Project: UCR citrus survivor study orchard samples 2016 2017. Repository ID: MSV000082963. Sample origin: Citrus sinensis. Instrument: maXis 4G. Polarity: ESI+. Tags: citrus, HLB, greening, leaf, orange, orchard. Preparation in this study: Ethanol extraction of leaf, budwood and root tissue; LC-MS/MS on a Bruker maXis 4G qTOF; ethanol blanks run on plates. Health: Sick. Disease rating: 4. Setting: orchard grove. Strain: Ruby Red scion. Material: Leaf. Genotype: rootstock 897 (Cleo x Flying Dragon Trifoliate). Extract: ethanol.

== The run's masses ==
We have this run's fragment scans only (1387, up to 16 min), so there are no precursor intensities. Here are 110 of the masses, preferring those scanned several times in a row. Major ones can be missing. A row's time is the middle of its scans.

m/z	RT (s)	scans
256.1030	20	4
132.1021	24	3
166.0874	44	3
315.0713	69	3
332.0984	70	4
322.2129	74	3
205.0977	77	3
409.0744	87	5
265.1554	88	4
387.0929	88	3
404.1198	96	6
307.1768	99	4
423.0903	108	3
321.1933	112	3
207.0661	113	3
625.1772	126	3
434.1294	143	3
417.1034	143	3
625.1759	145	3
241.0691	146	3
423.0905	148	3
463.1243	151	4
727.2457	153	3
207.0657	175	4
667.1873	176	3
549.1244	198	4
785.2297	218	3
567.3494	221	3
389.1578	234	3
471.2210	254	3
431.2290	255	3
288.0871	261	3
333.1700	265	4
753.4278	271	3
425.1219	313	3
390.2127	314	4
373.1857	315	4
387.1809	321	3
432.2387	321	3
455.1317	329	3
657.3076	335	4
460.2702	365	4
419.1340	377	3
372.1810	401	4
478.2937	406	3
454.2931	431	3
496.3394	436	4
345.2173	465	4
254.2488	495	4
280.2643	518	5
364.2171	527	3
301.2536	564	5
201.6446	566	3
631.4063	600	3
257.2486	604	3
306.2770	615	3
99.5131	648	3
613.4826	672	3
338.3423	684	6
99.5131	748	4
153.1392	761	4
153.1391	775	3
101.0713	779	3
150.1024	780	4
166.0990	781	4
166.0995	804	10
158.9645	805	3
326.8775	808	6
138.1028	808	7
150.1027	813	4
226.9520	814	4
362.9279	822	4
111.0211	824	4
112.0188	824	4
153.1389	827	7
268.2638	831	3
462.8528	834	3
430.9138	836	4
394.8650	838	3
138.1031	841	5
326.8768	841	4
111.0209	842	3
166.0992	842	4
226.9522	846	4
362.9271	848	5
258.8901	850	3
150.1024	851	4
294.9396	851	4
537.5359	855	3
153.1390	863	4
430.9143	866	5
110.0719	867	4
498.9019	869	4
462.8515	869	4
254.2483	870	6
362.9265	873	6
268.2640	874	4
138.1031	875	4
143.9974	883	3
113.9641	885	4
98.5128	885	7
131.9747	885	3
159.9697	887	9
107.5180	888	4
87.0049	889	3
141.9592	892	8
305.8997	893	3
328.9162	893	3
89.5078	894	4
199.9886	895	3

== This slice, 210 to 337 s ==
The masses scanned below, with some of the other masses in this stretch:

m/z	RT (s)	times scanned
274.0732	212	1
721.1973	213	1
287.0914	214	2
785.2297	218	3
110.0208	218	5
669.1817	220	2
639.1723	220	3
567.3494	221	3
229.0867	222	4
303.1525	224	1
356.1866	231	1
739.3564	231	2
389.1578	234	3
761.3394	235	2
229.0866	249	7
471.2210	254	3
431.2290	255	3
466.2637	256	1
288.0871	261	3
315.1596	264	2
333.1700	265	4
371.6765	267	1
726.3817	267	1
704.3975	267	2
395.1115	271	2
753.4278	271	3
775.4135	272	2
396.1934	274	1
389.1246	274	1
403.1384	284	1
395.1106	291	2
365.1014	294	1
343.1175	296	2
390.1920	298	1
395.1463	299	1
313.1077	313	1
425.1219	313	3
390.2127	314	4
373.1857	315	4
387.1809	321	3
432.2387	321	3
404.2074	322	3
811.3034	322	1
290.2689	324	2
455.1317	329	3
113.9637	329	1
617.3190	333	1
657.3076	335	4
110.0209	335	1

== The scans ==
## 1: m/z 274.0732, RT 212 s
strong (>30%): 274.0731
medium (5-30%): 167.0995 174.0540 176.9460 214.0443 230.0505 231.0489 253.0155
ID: Composition C14H12NO5+; not identified further. This scan alone may not settle the call.

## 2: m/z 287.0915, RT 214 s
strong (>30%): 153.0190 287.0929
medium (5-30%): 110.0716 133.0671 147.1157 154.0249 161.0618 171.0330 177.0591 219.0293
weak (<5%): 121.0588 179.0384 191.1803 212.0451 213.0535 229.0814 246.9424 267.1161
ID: Tentatively isosakuranetin, COc1ccc(C2CC(=O)c3c(O)cc(O)cc3O2)cc1 or a related isomer (C16H14O5, [M+H]+). This scan alone may not settle the call.
Structure candidates for C16H14O5 [M+H]+, most likely first:
- isosakuranetin, COc1ccc(C2CC(=O)c3c(O)cc(O)cc3O2)cc1, p=0.31
- other, p=0.69
Assigned peaks:
- 287.0929 = C16H15O5+ (precursor)
- 219.0293 = C11H7O5+
- 213.0535 = C13H9O3+
- 153.0190 = C7H5O4+

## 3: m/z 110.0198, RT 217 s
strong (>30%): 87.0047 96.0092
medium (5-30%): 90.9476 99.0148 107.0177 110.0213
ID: Likely inorganic or metal-containing ion. This scan alone may not settle the call.

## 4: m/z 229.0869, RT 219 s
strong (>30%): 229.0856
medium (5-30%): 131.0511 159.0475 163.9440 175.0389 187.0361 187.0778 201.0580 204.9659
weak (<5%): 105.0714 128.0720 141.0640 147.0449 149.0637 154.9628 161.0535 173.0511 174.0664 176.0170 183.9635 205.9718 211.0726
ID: Ion C14H13O3+, likely [M+H]+ of C14H12O3; structure open.

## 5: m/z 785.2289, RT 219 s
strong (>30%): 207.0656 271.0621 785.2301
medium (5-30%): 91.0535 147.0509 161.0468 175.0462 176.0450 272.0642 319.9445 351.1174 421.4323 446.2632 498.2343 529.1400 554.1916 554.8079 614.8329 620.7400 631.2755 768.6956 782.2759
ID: Tentative composition C38H41O18+.
Structure candidates for C38H40O18 [M+H]+, most likely first:
- CC(=O)OCC1OC(Oc2cc(=O)cc3oc(-c4ccc(O)cc4)c(OC4OC(COC(O)C=Cc5ccc(O)cc5)C(O)C(O)C4O)cc2-3)C(O)C(O)C1O, p=0.14
- other, p=0.86
Assigned peaks:
- 785.2301 = C38H41O18+ (precursor)
- 529.1400 = C19H29O17+
- 351.1174 = C28H15+
- 271.0621 = C15H11O5+
- 207.0656 = C11H11O4+
- 91.0535 = C7H7+

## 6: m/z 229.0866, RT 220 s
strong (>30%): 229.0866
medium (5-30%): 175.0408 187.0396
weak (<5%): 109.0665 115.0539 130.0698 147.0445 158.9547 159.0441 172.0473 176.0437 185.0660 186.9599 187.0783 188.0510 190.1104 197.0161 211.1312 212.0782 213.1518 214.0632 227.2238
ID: Ion C14H13O3+, likely [M+H]+ of C14H12O3; structure open.

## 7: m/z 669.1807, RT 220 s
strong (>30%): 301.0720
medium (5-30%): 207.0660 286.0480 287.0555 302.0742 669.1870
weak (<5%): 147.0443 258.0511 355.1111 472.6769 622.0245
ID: Ion C33H33O15+, likely [M+H]+ of C33H32O15; structure open. Likely class: Flavonoids.
Structure candidates for C33H32O15 [M+H]+, most likely first:
- COc1cc(-c2cc(=O)c3c(O)cc(OC4OC(COC(=O)C=Cc5cc(OC)c(O)c(OC)c5)C(O)C(O)C4O)cc3o2)ccc1O (in silico), p=0.15
- COc1cc(C=CC(=O)OCC2OC(Oc3cc4oc(-c5ccc(O)cc5)cc(=O)c4c(O)c3OC)C(O)C(O)C2O)cc(OC)c1O, p=0.07
- other, p=0.78
Assigned peaks:
- 669.1870 = C33H33O15+ (precursor)
- 301.0720 = C16H13O6+
- 287.0555 = C15H11O6+
- 207.0660 = C11H11O4+
- 147.0443 = C9H7O2+

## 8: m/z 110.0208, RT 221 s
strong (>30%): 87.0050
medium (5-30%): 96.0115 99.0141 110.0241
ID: Likely inorganic or metal-containing ion. This scan alone may not settle the call.

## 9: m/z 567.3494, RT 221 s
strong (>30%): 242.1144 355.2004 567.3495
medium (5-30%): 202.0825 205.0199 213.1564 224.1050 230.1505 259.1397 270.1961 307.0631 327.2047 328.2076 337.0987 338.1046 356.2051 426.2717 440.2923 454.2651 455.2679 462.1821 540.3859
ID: Ion C27H47N6O7+, likely [M+H]+ of C27H46N6O7; structure open. Likely class: Carboxylic acids and derivatives.
Structure candidates for C27H46N6O7 [M+H]+, most likely first:
- Cyclo(glycylleucylvalylleucylprolylseryl), CC(C)CC1N=C(O)C(C(C)C)N=C(O)C(CC(C)C)N=C(O)CN=C(O)C(CO)N=C(O)C2CCCN2C1=O, p=0.43
- other, p=0.57
Assigned peaks:
- 567.3495 = C27H47N6O7+ (precursor)
- 455.2679 = C25H35N4O4+
- 454.2651 = C21H36N5O6+
- 440.2923 = C26H38N3O3+
- 270.1961 = C17H24N3+
- 259.1397 = C10H19N4O4+
- 230.1505 = C10H20N3O3+
- 205.0199 = C4H5N4O6+
- 202.0825 = C7H12N3O4+

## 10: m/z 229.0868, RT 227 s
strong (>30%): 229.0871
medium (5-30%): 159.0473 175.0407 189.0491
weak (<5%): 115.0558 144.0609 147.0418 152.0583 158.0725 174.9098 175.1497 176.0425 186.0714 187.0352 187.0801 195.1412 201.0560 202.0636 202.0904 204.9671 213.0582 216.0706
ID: Tentative composition C14H13O3+.

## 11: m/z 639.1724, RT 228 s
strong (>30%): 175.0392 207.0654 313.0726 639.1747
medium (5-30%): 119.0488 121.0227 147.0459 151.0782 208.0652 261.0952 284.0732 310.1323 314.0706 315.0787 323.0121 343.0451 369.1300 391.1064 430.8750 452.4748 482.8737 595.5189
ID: Tentative composition C32H31O14+.
Structure candidates for C32H30O14 [M+H]+, most likely first:
- COc1cc(C=CC(=O)OC2C(c3c(O)cc4oc(-c5ccc(O)cc5)cc(=O)c4c3O)OC(CO)C(O)C2O)cc(OC)c1O, p=0.21
- COc1cc(C=CC(=O)Oc2cc3oc(-c4ccc(O)cc4)cc(=O)c3c(O)c2C2OC(CO)C(O)C(O)C2O)cc(OC)c1O, p=0.12
- other, p=0.67
Assigned peaks:
- 639.1747 = C32H31O14+ (precursor)
- 369.1300 = C21H21O6+
- 343.0451 = C17H11O8+
- 313.0726 = C17H13O6+
- 261.0952 = C11H17O7+
- 207.0654 = C11H11O4+
- 175.0392 = C10H7O3+
- 119.0488 = C8H7O+

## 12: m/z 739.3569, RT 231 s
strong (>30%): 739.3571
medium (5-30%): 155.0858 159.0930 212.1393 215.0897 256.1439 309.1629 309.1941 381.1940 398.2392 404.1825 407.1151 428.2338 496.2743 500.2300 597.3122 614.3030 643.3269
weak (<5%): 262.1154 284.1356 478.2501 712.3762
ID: Tentative composition C39H47N8O7+. This scan alone may not settle the call.
Assigned peaks:
- 739.3571 = C39H47N8O7+ (precursor)
- 643.3269 = C35H43N6O6+
- 614.3030 = C33H40N7O5+
- 398.2392 = C18H32N5O5+
- 284.1356 = C11H18N5O4+
- 262.1154 = C8H16N5O5+
- 256.1439 = C15H18N3O+
- 212.1393 = C10H18N3O2+
- 155.0858 = C12H11+

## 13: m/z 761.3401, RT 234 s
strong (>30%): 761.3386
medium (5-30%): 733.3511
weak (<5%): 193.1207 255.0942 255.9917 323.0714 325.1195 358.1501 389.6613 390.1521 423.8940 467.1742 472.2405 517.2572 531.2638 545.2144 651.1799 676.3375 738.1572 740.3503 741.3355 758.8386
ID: Tentative composition C39H46N8NaO7+. Another ion of the same compound would help confirm this.

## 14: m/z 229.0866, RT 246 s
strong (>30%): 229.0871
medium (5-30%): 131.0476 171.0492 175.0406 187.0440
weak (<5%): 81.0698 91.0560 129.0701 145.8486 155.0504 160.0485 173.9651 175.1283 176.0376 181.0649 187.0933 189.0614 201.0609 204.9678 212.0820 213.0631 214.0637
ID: Tentative composition C14H13O3+.

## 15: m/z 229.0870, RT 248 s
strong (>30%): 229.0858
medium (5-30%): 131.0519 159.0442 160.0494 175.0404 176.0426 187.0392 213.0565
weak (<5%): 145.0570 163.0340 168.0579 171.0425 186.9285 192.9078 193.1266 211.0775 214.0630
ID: Tentative composition C14H13O3+. This scan alone may not settle the call.

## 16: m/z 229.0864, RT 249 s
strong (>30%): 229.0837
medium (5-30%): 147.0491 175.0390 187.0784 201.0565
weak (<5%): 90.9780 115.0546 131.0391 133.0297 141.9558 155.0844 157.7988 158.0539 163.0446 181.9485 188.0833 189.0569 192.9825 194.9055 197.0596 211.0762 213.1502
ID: Composition C14H13O3+; not identified further.

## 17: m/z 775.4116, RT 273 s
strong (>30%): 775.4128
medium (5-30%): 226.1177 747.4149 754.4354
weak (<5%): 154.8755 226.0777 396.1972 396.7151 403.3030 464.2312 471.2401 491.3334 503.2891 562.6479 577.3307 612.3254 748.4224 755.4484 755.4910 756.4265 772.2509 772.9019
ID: Ion C38H56N8NaO8+, likely [M+Na]+ of C38H56N8O8; structure open. Another ion of the same compound would help confirm this.
Assigned peaks:
- 775.4128 = C38H56N8NaO8+ (precursor)
- 747.4149 = C37H56N8NaO7+

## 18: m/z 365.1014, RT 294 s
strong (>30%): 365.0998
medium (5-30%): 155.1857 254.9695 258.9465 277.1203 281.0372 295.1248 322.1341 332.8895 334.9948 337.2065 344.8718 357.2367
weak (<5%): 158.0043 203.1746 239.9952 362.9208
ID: Composition C19H18NaO6+; not identified further. Another ion of the same compound would help confirm this.

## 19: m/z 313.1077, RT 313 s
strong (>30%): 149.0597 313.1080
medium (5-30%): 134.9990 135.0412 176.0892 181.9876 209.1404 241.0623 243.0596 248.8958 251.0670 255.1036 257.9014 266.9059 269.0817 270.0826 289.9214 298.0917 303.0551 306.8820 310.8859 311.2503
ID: Tentative composition C18H17O5+.

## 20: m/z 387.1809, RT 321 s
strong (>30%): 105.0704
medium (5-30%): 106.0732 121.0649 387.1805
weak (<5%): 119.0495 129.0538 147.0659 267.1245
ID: [M+H]+ of C22H26O6; best candidate, uncertain: Cc1ccc(C2OC3COC(c4ccc(C)cc4)OC3C(C(O)CO)O2)cc1.
Structure candidates for C22H26O6 [M+H]+, most likely first:
- Cc1ccc(C2OC3COC(c4ccc(C)cc4)OC3C(C(O)CO)O2)cc1, p=0.51
- Cc1ccc(C2OCC(C3OC(c4ccc(C)cc4)OC3C(O)CO)O2)cc1, p=0.05
- Cc1ccc(C2OCC(C(O)C(O)C3COC(c4ccc(C)cc4)O3)O2)cc1, p=0.04
- other, p=0.40
Assigned peaks:
- 387.1805 = C22H27O6+ (precursor)
- 147.0659 = C6H11O4+
- 129.0538 = C6H9O3+
- 121.0649 = C8H9O+
- 105.0704 = C8H9+

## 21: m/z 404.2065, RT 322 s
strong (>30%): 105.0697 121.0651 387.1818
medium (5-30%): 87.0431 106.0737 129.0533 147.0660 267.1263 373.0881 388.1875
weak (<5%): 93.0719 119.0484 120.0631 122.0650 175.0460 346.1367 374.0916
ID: Elutes with scan 20, and together they fit one molecule, C22H26O6, as [M+H]+ there and [M+NH4]+ here. So this ion is probably C22H30NO6+.
Assigned peaks:
- 387.1818 = C22H27O6+
- 147.0660 = C6H11O4+
- 129.0533 = C6H9O3+
- 121.0651 = C8H9O+
- 119.0484 = C8H7O+
- 105.0697 = C8H9+
- 87.0431 = C4H7O2+

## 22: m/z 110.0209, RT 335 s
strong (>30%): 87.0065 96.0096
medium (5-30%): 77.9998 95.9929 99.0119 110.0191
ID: Likely inorganic or metal-containing ion. This scan alone may not settle the call.

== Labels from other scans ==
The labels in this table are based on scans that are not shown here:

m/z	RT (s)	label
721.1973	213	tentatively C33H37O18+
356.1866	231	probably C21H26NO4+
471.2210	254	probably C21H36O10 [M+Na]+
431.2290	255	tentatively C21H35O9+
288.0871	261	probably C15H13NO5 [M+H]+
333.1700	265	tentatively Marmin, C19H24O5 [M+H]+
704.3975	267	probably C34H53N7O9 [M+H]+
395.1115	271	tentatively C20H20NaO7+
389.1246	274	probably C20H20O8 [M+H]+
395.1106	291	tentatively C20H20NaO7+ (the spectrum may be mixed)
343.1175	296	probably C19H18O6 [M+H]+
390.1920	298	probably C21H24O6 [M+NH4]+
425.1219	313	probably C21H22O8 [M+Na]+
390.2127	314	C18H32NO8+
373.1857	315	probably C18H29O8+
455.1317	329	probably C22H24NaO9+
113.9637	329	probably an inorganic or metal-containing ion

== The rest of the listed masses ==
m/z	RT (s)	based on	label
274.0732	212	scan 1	probably C14H12NO5+
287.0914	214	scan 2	tentatively isosakuranetin or an isomer, C16H14O5 [M+H]+
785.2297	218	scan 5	tentatively C38H41O18+
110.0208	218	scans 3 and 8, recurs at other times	probably an inorganic or metal-containing ion (perhaps background, or a peak's tail)
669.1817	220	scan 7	probably C33H32O15 [M+H]+
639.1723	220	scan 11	tentatively C32H31O14+
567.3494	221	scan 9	probably C27H46N6O7 [M+H]+
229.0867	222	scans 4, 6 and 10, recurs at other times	probably C14H12O3 [M+H]+ (perhaps background, or a peak's tail)
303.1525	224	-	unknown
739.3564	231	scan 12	tentatively C39H47N8O7+
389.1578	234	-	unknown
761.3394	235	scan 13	tentatively C39H46N8NaO7+
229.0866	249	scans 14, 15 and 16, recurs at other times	tentatively C14H13O3+ (perhaps background, or a peak's tail)
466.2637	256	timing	probably [M+NH4]+ of the molecule that gives 471.2210 (C21H36O10)
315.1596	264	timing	probably [M+H-H2O]+ of the molecule that gives 333.1700 (tentatively Marmin)
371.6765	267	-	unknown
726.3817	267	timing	probably [M+Na]+ of the molecule that gives 704.3975 (C34H53N7O9)
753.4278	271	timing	probably [M+H]+ of the molecule that gives 775.4135 (C38H56N8O8)
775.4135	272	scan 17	probably C38H56N8O8 [M+Na]+
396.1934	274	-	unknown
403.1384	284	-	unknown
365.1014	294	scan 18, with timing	probably [M+Na]+ of the molecule that gives 343.1175 (C19H18O6)
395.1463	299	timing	probably [M+Na]+ of the molecule that gives 390.1920 (C21H24O6)
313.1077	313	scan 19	tentatively C18H17O5+
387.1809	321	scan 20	tentatively Cc1ccc(C2OC3COC(c4ccc(C)cc4)OC3C(C(O)CO)O2)cc1, C22H26O6 [M+H]+
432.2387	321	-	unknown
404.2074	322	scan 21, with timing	probably [M+NH4]+ of the molecule that gives 387.1809 (C22H26O6)
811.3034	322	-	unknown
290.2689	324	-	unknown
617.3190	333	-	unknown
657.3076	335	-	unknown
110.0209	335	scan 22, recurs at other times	probably an inorganic or metal-containing ion (perhaps background, or a peak's tail)

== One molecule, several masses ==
- At 254 s, 2 masses probably come from one molecule, C21H36O10: 471.2210 [M+Na]+ and 466.2637 [M+NH4]+.
- At 265 s, 2 masses probably come from one molecule, tentatively Marmin (C19H24O5): 333.1700 [M+H]+ and 315.1596 [M+H-H2O]+.
- At 267 s, 2 masses probably come from one molecule, C34H53N7O9: 704.3975 [M+H]+ and 726.3817 [M+Na]+.
- At 272 s, 2 masses probably come from one molecule, C38H56N8O8: 775.4135 [M+Na]+ and 753.4278 [M+H]+.
- At 296 s, 2 masses probably come from one molecule, C19H18O6: 343.1175 [M+H]+ and 365.1014 [M+Na]+.
- At 298 s, 2 masses probably come from one molecule, C21H24O6: 390.1920 [M+NH4]+ and 395.1463 [M+Na]+.
- At 321 s, 2 masses probably come from one molecule, tentatively Cc1ccc(C2OC3COC(c4ccc(C)cc4)OC3C(C(O)CO)O2)cc1 (C22H26O6): 387.1809 [M+H]+ and 404.2074 [M+NH4]+.